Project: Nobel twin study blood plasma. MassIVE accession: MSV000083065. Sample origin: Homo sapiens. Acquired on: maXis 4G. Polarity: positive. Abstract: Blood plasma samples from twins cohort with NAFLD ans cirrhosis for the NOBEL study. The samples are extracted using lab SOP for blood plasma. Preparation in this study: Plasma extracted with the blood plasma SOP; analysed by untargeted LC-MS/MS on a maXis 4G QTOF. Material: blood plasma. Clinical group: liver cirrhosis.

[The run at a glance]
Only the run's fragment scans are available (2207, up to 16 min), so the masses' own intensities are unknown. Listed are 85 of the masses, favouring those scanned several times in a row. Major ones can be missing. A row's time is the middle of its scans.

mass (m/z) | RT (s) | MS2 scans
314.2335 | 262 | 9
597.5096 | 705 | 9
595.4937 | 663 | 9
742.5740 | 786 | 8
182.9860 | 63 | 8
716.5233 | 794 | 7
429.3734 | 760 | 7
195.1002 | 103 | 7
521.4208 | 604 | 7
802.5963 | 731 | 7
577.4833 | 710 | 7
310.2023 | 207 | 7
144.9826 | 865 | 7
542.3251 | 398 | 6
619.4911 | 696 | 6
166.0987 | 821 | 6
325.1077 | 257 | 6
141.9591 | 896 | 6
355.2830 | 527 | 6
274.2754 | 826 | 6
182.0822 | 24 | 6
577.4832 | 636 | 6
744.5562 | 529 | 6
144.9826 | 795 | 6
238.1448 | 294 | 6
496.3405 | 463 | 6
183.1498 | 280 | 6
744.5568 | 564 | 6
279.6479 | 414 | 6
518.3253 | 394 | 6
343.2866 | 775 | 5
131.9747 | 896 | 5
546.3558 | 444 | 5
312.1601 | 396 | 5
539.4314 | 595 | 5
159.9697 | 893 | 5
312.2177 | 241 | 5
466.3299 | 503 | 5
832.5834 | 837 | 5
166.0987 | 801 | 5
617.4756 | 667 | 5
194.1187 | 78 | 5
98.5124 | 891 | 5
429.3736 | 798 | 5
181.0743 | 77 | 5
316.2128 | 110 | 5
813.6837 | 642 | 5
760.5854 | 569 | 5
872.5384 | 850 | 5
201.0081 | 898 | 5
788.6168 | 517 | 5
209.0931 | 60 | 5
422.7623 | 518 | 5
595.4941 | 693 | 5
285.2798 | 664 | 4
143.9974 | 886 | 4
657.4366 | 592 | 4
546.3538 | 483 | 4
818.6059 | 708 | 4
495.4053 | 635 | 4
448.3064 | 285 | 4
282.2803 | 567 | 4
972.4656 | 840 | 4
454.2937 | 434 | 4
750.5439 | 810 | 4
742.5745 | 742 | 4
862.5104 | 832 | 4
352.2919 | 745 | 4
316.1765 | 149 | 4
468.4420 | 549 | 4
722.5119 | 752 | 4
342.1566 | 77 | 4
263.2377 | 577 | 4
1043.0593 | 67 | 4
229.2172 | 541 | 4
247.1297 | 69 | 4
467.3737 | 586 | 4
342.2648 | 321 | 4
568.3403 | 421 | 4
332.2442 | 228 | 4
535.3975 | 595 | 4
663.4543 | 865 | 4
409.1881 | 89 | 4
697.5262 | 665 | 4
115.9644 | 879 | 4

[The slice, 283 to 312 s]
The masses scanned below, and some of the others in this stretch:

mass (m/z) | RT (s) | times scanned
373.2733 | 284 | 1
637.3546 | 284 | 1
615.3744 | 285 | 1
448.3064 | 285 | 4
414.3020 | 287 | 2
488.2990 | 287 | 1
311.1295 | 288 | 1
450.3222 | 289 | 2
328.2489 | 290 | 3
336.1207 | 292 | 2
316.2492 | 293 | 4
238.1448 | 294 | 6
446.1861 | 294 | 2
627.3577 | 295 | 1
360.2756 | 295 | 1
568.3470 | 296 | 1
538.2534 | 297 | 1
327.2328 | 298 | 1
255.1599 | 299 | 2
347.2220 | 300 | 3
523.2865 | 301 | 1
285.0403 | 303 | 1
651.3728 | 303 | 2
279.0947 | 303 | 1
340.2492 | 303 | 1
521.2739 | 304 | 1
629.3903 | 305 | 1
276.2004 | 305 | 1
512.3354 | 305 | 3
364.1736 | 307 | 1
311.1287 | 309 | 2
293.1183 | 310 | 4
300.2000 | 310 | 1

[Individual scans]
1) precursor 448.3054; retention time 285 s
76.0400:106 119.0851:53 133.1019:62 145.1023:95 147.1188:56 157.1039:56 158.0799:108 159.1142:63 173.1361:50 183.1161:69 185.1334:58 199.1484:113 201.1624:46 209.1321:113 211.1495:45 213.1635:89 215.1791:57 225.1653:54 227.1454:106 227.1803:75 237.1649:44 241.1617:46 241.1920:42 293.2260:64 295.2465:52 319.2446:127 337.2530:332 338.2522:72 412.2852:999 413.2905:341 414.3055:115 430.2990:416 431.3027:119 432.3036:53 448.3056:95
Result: Ion formula C26H42NO5+; adduct and structure open. Class: Steroids and steroid derivatives.

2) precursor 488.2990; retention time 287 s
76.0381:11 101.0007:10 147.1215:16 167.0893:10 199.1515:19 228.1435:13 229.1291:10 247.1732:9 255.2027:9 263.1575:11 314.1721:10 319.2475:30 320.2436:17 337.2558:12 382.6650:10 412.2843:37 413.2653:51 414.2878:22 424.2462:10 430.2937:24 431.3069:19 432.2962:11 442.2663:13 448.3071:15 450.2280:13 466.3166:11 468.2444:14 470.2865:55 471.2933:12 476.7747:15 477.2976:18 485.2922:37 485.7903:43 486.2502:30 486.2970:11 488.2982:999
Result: Ion formula C26H43NNaO6+; adduct and structure open. Class: Steroids and steroid derivatives.

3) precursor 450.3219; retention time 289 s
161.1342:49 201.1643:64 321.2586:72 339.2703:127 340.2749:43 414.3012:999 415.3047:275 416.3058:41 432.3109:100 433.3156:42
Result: Putatively Glycoursodeoxycholic acid (C26H43NO5, [M+H]+): CC(CCC(=O)NCC(=O)O)C1CCC2C3C(O)CC4CC(O)CCC4(C)C3CCC12C

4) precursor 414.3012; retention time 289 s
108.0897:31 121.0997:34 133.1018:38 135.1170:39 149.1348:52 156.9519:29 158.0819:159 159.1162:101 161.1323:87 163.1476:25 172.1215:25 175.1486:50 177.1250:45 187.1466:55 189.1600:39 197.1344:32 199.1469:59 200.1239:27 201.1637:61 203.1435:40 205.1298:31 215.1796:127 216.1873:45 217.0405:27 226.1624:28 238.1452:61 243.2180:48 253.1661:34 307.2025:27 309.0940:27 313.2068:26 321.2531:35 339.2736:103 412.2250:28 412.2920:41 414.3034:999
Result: Ion formula C26H40NO3+; adduct and structure open. Possibly formed in the source.

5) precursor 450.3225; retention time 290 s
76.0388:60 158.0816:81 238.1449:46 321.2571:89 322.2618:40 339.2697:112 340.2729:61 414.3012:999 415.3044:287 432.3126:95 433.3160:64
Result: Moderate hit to Glycoursodeoxycholic acid, OC1CCC2(C)C(C1)CC(O)C1C2CCC2(C)C(C(C)CCC(=O)NCC(=O)O)CCC12; C26H43NO5 as [M+H]+. The formula is firmer than the structure. Ambiguous: glycodeoxycholic acid (CC(CCC(=O)NCC(=O)O)C1CCC2C3CCC4CC(O)CCC4(C)C3CC(O)C12C) fits too. (Lipids and lipid-like molecules > Steroids and steroid derivatives)

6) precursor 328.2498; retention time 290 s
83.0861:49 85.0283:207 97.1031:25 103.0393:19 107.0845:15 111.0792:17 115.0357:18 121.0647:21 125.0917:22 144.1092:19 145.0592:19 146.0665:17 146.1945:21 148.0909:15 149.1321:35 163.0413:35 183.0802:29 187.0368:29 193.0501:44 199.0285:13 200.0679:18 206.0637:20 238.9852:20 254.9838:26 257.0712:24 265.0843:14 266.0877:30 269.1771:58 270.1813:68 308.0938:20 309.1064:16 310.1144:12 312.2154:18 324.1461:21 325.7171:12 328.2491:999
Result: Ion formula C18H34NO4+; adduct and structure open.

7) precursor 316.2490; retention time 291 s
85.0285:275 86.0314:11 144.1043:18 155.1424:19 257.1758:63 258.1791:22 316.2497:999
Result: Ion formula C17H34NO4+; adduct and structure open. Class: Fatty Acyls.

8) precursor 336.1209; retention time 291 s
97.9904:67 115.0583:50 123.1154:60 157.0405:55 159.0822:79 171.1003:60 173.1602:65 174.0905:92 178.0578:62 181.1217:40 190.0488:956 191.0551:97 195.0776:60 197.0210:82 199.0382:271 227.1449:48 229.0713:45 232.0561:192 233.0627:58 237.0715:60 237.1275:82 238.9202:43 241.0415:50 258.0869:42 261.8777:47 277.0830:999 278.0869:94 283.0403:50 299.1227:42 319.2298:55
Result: Ion C18H17F3NO2+, likely [M+H]+ of C18H16F3NO2; structure open.

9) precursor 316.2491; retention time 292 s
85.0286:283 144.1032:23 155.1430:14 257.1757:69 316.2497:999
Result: Level 3: CAR 10:0 | C17H33NO4 | [M+H]+.

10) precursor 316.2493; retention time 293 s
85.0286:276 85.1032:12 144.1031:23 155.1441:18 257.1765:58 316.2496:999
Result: Lipid: CAR 10:0 (C17H33NO4, [M+H]+).

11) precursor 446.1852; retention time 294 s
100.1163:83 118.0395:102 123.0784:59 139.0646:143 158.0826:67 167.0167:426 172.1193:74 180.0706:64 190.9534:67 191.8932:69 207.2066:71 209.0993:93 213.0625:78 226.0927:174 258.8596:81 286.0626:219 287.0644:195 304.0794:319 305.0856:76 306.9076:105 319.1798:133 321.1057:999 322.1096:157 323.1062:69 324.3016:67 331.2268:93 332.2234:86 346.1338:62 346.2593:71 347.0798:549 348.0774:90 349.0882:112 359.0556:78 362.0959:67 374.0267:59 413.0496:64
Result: Ion C21H28N5O4S+, likely [M+H]+ of C21H27N5O4S; structure open.
Ranked candidates for C21H27N5O4S [M+H]+:
- Cc1cncc(C(=O)NCCc2ccc(S(=O)(=O)NC(=O)NC3CCCCC3)cc2)n1, p=0.16
- something else, p=0.84

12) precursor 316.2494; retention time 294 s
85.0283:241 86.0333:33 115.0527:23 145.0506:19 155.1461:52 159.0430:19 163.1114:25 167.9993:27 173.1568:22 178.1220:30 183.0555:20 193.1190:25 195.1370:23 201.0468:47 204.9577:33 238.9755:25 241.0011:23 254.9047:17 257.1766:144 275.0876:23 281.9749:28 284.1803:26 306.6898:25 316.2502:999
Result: Ion formula C17H34NO4+; adduct and structure open. Class: Fatty Acyls.

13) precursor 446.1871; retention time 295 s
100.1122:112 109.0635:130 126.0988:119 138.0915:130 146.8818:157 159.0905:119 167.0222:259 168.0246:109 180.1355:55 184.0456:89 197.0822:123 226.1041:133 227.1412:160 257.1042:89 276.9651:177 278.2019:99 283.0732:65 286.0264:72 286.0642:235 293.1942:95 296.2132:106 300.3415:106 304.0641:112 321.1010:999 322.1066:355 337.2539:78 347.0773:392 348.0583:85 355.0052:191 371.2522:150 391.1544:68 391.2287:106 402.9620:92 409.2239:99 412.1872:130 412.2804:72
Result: Ion C21H28N5O4S+, likely [M+H]+ of C21H27N5O4S; structure open. Class: Benzene and substituted derivatives.

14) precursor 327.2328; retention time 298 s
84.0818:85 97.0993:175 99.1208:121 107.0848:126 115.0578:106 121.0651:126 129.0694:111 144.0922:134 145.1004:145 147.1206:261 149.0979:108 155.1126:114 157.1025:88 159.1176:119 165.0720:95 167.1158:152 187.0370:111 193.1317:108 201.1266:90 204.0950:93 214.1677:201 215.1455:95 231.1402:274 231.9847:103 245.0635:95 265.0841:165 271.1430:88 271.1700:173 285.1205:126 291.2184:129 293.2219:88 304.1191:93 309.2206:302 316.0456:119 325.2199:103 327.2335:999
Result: Precursor loses H2O to 309.2206, C4H8 to 271.1700. By mass alone: 159.1176 C12H15+, 157.1025 C12H13+, 149.0979 C10H13O+, 84.0818 C5H10N+.

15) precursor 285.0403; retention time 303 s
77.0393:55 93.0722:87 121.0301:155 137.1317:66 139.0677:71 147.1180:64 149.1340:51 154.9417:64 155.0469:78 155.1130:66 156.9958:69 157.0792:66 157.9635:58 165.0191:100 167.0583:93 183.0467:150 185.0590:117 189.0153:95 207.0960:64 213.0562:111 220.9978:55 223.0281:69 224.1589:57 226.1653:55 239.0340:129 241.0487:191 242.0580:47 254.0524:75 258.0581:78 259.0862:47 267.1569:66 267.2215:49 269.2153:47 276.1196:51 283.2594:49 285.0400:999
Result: Precursor loses CH2O2 to 239.0340. Ion formula C15H9O6+; adduct and structure open.

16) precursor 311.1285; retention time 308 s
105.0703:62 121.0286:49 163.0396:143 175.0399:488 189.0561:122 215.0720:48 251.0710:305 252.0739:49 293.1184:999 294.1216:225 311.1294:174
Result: Ion formula C19H19O4+; adduct and structure open. Class: Coumarins and derivatives.

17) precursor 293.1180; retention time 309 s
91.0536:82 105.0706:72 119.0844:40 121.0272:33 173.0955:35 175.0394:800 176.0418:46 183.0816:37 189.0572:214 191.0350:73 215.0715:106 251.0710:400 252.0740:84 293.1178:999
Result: Precursor loses C3H6 to 251.0710, C6H6 to 215.0715. Ion C19H17O3+, likely [M+H]+ of C19H16O3; structure open. Class: Coumarins and derivatives.
Ranked candidates:
- 2-methyl-4-phenyl-3,4-dihydro-2H-pyrano[3,2-c]chromen-5-one, CC1CC(c2ccccc2)c2c(c3ccccc3oc2=O)O1 as [M+H]+, p=0.19
- S,R-Warfarin alcohol, CC(O)CC(c1ccccc1)c1c(O)c2ccccc2oc1=O as [M+H-H2O]+, p=0.10
- something else, p=0.71

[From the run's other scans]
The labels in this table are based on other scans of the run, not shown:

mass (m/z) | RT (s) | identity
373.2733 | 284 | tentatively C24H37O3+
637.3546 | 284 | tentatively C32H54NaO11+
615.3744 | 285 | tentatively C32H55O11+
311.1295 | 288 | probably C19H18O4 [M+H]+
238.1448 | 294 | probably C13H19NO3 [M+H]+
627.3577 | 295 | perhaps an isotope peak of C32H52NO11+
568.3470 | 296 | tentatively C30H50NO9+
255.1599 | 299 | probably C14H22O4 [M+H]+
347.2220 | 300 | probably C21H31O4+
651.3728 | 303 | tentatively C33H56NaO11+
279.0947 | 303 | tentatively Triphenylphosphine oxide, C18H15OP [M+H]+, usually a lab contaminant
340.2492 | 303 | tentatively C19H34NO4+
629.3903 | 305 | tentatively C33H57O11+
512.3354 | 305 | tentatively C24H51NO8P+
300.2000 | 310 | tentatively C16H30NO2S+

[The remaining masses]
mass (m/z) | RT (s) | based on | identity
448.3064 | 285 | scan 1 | C26H42NO5+
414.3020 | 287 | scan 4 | C26H40NO3+
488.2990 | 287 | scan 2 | C26H43NNaO6+
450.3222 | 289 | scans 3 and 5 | putatively Glycoursodeoxycholic acid, C26H43NO5 [M+H]+
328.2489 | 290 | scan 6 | C18H34NO4+
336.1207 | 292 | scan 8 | probably C18H16F3NO2 [M+H]+
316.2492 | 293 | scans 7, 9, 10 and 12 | CAR 10:0, C17H33NO4 [M+H]+
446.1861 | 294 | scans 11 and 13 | probably C21H27N5O4S [M+H]+
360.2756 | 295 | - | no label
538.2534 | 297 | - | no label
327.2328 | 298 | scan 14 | no label
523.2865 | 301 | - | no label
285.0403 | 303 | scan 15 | probably C15H9O6+
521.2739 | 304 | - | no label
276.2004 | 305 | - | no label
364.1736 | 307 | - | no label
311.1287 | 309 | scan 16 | C19H19O4+
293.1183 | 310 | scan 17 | probably C19H16O3 [M+H]+